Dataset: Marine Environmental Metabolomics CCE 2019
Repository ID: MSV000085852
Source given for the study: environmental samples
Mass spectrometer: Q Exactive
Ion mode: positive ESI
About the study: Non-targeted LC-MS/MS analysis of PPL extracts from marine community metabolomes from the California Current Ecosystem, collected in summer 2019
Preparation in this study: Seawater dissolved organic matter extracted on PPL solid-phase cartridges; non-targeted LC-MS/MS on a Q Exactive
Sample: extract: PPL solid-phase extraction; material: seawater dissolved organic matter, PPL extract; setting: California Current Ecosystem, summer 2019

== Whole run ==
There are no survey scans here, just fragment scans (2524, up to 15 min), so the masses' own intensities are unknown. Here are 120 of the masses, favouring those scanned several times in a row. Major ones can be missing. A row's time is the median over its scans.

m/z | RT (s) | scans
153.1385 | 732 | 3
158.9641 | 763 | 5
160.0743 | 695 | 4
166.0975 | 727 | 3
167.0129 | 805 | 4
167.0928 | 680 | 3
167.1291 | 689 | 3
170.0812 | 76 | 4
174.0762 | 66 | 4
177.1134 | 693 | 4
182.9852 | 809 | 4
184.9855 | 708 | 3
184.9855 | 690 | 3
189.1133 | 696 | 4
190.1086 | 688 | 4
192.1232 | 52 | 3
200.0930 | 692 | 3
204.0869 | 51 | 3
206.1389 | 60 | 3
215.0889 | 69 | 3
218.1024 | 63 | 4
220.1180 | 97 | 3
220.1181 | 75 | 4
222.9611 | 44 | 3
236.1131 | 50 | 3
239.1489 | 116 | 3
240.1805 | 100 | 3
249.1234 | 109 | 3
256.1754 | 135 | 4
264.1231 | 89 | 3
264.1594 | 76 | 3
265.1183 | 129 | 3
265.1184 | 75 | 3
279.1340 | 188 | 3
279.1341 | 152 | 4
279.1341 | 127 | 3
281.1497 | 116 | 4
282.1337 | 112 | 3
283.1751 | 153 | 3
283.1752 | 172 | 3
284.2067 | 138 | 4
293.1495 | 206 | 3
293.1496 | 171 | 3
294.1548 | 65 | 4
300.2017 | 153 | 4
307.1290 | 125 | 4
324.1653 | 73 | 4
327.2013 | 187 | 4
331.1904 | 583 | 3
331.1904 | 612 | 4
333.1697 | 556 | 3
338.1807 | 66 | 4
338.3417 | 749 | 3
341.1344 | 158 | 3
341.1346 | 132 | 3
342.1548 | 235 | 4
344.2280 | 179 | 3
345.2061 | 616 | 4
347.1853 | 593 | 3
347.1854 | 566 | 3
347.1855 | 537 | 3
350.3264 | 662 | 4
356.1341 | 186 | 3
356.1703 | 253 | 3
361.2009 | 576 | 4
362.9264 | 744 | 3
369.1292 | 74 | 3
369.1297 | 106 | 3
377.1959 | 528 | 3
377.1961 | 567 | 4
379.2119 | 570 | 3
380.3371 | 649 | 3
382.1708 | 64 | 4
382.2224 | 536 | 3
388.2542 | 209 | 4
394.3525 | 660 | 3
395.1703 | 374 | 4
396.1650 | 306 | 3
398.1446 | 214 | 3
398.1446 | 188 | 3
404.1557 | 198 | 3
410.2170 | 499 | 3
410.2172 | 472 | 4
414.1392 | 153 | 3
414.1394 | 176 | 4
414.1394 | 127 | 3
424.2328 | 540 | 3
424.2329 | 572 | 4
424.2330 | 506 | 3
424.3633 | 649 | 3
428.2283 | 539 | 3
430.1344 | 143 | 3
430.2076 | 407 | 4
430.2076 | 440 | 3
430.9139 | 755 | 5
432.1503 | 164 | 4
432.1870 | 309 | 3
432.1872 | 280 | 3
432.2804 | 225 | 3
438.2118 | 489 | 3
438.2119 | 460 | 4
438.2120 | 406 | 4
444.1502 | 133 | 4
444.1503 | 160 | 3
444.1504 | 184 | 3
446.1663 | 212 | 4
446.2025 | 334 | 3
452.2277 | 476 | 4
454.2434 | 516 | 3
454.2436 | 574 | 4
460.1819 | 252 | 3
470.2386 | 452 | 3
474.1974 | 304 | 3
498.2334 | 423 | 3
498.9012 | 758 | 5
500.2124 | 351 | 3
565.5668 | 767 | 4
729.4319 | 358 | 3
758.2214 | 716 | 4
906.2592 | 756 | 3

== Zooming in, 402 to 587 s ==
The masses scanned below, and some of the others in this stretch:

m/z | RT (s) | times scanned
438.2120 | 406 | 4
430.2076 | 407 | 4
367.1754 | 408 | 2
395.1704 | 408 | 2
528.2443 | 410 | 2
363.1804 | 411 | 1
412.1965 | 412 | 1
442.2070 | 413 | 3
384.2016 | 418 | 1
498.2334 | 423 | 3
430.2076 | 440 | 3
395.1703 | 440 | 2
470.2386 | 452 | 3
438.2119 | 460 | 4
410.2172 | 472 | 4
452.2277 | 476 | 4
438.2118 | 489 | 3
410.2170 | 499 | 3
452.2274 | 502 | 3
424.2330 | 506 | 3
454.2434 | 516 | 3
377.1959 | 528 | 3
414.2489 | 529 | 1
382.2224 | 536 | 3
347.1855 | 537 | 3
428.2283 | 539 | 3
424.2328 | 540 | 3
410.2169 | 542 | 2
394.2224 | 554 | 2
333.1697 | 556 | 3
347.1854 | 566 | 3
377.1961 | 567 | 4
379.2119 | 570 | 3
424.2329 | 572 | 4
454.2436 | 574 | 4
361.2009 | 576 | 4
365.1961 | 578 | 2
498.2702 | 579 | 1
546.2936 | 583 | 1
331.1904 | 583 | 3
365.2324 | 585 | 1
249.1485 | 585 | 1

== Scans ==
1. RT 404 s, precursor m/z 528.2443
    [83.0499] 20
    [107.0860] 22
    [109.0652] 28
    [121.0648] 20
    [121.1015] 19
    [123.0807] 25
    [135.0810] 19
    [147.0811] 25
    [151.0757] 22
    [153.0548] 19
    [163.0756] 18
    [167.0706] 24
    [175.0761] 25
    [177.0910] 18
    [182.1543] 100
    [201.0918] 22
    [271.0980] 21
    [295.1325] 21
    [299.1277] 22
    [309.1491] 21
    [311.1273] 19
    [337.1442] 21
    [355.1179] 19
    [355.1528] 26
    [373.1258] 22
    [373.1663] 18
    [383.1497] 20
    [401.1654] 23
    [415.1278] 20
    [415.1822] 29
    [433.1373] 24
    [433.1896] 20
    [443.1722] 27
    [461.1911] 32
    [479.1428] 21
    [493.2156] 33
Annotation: Ion formula probably C25H38NO11+. Another ion of the same compound would help confirm this.

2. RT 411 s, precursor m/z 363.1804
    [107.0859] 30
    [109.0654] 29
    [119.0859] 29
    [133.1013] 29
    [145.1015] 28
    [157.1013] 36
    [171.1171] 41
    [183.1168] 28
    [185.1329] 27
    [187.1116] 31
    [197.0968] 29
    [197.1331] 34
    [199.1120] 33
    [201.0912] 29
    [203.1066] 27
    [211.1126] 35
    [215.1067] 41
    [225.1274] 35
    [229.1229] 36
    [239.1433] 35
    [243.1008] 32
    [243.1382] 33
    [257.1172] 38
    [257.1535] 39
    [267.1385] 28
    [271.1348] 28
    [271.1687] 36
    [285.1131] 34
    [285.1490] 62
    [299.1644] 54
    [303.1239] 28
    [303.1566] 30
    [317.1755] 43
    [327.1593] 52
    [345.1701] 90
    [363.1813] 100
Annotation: Ion formula C20H27O6+; adduct and structure open.

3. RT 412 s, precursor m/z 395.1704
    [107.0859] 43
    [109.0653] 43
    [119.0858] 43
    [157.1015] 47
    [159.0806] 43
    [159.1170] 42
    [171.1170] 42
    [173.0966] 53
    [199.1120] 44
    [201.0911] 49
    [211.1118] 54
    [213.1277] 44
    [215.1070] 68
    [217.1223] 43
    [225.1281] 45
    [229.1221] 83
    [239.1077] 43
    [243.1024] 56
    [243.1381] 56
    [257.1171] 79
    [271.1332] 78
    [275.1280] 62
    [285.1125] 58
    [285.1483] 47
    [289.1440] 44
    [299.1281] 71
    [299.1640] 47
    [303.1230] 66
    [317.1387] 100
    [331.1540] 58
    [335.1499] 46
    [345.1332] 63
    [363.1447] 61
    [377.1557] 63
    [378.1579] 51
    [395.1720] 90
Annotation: Assigned ions: 317.1387 C18H21O5+, 299.1281 C18H19O4+, 271.1332 C17H19O3+. Likely formula C20H26O8 ([M+H]+, ion C20H27O8+).

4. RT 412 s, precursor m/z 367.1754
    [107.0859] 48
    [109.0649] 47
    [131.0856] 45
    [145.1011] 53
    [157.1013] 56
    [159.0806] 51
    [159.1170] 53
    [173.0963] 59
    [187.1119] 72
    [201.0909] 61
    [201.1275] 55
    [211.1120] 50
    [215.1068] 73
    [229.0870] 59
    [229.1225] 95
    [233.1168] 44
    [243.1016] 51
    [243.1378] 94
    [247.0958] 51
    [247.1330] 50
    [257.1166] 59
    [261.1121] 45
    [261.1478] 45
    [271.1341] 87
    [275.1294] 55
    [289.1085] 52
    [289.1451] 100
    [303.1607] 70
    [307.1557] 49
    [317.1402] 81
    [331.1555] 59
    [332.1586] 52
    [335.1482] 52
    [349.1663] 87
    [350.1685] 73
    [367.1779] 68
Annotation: Fragments: 289.1451 C17H21O4+, 243.1378 C16H19O2+, 229.1225 C15H17O2+. Likely formula C19H26O7 ([M+H]+, ion C19H27O7+).

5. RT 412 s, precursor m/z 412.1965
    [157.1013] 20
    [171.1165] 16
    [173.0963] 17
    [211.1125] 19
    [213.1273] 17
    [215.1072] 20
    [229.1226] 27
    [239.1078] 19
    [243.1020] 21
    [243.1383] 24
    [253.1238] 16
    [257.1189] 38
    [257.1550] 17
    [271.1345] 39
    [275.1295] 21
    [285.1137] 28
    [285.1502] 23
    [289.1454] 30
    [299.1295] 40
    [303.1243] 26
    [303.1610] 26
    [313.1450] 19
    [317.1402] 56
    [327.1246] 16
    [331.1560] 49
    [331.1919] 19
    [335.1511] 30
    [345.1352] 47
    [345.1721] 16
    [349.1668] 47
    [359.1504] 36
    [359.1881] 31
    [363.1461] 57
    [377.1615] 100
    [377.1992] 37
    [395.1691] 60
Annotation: Fragments: 377.1615 C20H25O7+, 363.1461 C19H23O7+, 331.1560 C19H23O5+, 317.1402 C18H21O5+. Likely formula C20H26O8 ([M+NH4]+, ion C20H30NO8+).

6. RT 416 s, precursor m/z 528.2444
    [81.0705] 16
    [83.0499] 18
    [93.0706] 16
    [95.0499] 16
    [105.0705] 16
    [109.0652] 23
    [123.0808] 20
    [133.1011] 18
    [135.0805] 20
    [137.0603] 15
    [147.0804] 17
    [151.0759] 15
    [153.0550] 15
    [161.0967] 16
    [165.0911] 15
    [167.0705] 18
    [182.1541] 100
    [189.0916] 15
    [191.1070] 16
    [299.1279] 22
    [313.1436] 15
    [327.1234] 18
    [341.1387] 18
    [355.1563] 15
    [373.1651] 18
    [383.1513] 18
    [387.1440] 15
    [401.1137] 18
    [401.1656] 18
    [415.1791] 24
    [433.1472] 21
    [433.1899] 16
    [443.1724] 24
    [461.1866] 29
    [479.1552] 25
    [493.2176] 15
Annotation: Ion formula C25H38NO11+; adduct and structure open. Another ion of the same compound would help confirm this.

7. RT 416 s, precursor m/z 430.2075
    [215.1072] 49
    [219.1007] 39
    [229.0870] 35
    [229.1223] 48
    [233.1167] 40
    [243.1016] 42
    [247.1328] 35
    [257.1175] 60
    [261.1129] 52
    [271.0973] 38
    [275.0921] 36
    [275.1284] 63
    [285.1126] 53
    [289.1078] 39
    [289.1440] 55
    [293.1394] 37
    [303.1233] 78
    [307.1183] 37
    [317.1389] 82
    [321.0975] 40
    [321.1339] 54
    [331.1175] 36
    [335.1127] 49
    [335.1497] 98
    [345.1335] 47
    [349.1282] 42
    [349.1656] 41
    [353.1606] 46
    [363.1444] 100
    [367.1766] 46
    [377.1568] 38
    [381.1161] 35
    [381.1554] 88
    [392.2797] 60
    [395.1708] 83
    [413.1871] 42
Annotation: Likely formula C20H28O9 ([M+NH4]+, ion C20H32NO9+).

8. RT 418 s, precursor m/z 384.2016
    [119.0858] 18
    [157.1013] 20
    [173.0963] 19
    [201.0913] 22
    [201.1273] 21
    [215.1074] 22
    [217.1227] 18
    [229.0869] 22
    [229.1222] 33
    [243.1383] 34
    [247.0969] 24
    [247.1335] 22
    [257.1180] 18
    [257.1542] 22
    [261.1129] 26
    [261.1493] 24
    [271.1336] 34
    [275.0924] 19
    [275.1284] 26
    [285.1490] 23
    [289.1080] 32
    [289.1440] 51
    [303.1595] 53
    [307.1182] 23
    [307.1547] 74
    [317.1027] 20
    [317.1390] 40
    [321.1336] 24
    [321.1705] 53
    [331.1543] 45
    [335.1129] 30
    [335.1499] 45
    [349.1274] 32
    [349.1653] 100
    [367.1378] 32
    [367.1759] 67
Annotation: Assigned ions: 367.1759 C19H27O7+, 349.1653 C19H25O6+, 307.1547 C17H23O5+. Likely formula C19H26O7 ([M+NH4]+, ion C19H30NO7+).

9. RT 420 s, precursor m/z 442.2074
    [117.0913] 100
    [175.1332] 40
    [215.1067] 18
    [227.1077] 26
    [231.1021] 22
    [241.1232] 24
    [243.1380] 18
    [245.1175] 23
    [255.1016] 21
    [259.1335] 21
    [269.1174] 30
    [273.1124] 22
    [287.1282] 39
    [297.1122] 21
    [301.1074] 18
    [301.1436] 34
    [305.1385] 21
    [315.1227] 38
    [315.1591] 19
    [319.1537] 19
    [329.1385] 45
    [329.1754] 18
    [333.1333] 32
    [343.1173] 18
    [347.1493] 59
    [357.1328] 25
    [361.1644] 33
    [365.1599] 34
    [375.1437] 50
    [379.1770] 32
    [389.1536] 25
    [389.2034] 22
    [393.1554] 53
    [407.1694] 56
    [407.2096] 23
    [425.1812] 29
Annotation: Likely formula C21H28O9 ([M+NH4]+, ion C21H32NO9+).

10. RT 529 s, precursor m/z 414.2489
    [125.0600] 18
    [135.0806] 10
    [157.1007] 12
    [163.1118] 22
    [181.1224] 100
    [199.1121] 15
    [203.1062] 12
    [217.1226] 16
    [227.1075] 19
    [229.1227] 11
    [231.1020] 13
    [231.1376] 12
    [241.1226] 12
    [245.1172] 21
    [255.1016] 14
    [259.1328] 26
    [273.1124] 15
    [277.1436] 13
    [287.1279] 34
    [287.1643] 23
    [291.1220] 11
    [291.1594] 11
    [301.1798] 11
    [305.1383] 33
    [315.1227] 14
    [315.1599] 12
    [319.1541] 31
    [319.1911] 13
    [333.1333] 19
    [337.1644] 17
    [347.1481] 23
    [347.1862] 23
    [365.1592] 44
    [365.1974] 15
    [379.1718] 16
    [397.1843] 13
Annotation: Fragment formulas: 347.1862 C20H27O5+, 287.1643 C18H23O3+, 181.1224 C11H17O2+, 163.1118 C11H15O+. Likely formula C21H32O7 ([M+NH4]+, ion C21H36NO7+).

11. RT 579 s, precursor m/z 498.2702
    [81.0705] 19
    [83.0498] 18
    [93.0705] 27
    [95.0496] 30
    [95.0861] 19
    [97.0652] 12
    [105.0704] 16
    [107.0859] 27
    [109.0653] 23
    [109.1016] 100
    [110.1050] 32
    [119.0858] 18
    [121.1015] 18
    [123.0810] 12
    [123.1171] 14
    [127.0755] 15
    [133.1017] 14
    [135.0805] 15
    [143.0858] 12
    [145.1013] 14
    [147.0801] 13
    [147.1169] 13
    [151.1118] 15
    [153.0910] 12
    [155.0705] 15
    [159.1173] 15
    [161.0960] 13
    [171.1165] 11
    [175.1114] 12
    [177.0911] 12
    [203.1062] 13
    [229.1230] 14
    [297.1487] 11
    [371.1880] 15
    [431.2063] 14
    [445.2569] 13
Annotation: Fragment formulas: 109.1016 C8H13+, 107.0859 C8H11+, 95.0496 C6H7O+, 93.0705 C7H9+. Ion formula probably C25H40NO9+.

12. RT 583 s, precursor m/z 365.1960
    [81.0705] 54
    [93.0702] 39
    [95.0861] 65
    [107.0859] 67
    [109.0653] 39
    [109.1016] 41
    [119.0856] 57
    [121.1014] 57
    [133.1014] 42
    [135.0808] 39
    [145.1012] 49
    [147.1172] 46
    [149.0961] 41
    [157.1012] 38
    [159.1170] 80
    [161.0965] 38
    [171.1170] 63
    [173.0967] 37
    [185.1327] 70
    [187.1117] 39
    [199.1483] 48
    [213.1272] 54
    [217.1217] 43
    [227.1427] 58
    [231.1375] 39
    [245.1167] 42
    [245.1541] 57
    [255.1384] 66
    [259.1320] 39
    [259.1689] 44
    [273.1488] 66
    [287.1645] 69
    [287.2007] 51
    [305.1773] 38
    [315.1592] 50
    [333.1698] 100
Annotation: Losses from the precursor: C6H12O6 to 185.1327. Ion formula C20H29O6+; adduct and structure open.
Possible structures for C20H28O6 [M+H]+ (probability): 0.06 COC(=O)C1(C)CCCC2(C)C(CCC3=CC(=O)OC3)OC(=O)CCC12; 0.05 COC(=O)C(C)=CC12CC3(C)CC(C(=O)OC)(C1)CC(C(=O)OC)(C3)C2; 0.04 CCCC1=C(C(=O)OC)OC23CCCCC12OC(C(=O)OC)=C3CCC; 0.03 COC(=O)CC1(CC=C(C)CCC=C(C)C(=O)OC)CC(=O)CCC1=O; 0.82 something else

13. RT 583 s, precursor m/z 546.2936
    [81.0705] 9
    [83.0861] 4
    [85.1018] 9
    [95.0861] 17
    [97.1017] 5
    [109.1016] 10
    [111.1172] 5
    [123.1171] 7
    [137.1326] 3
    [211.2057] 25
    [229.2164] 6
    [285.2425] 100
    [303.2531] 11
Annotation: A weak lead: SQMG 14:0, C23H44O11S, [M+NH4]+.

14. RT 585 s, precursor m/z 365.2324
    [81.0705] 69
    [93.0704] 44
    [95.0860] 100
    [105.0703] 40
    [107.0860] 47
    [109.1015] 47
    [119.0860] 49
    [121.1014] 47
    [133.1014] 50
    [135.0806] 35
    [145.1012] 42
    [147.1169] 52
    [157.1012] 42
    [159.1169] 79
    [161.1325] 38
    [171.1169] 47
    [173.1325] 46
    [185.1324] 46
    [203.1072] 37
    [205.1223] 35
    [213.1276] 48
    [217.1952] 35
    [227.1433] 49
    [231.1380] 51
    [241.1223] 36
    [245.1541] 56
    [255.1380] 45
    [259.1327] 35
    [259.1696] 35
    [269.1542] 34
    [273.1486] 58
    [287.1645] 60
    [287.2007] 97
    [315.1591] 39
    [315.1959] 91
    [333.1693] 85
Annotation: Assigned ions: 315.1959 C20H27O3+, 287.2007 C19H27O2+, 95.0860 C7H11+. Likely formula C21H32O5 ([M+H]+, ion C21H33O5+).

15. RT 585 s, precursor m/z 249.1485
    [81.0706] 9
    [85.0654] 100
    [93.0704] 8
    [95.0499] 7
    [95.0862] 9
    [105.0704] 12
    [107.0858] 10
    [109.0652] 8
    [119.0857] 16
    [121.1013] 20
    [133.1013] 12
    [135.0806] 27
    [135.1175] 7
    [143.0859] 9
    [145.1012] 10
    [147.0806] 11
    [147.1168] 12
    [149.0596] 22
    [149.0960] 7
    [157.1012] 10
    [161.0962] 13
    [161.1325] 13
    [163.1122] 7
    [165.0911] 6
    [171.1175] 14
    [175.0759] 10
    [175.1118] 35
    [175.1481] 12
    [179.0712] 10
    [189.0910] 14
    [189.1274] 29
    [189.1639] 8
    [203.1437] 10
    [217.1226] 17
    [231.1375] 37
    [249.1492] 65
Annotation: Losses from the precursor: H2O to 231.1375, CH4O to 217.1226, C2H4O2 to 189.1274, C2H2O3 to 175.1481. Likely formula C15H20O3 ([M+H]+, ion C15H21O3+).

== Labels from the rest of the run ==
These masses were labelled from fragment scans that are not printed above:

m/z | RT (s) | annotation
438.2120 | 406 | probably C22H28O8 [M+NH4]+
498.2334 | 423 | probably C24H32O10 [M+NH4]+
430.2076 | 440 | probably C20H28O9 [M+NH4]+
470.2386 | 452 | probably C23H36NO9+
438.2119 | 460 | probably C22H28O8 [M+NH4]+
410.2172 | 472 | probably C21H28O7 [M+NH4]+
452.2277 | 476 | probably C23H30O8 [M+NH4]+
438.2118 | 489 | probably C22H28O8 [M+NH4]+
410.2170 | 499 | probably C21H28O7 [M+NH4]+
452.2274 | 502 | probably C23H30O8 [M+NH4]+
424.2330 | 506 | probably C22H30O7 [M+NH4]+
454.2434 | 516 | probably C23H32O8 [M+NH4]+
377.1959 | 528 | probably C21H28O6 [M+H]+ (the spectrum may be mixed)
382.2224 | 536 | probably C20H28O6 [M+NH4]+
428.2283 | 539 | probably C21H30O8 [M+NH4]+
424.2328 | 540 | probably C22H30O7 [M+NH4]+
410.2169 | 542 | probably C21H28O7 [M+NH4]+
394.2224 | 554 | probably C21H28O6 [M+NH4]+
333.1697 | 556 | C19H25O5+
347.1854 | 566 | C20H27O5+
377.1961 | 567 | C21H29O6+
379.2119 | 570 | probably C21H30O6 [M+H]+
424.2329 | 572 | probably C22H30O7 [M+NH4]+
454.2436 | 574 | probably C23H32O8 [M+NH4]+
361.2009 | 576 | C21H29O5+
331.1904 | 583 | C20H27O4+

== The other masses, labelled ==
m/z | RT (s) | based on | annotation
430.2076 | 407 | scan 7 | probably C20H28O9 [M+NH4]+
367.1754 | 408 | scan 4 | probably C19H26O7 [M+H]+
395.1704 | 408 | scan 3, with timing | probably [M+H-H2O]+ of the molecule that gives 430.2076 (C20H28O9)
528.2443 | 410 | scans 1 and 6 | tentatively C25H38NO11+
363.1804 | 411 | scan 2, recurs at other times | C20H27O6+ (perhaps background, or a peak's tail)
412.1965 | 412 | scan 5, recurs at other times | probably C20H26O8 [M+NH4]+ (perhaps background, or a peak's tail)
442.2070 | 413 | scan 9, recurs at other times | probably C21H28O9 [M+NH4]+ (perhaps background, or a peak's tail)
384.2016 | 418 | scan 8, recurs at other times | probably C19H26O7 [M+NH4]+ (perhaps background, or a peak's tail)
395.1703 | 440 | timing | probably [M+H-H2O]+ of the molecule that gives 430.2076 (C20H28O9)
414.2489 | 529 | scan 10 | probably C21H32O7 [M+NH4]+
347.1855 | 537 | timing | probably [M+H-H2O]+ of the molecule that gives 382.2224 (C20H28O6)
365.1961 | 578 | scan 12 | C20H29O6+
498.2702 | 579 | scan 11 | tentatively C25H40NO9+
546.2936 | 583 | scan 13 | tentatively SQMG 14:0, C23H44O11S [M+NH4]+
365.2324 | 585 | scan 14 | probably C21H32O5 [M+H]+
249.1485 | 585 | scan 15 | probably C15H20O3 [M+H]+

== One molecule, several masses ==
- At 407 s, 2 masses probably come from one molecule, C20H28O9: 430.2076 [M+NH4]+ and 395.1704 [M+H-H2O]+.
- At 440 s, 2 masses probably come from one molecule, C20H28O9: 430.2076 [M+NH4]+ and 395.1703 [M+H-H2O]+.
- At 536 s, 2 masses probably come from one molecule, C20H28O6: 382.2224 [M+NH4]+ and 347.1855 [M+H-H2O]+.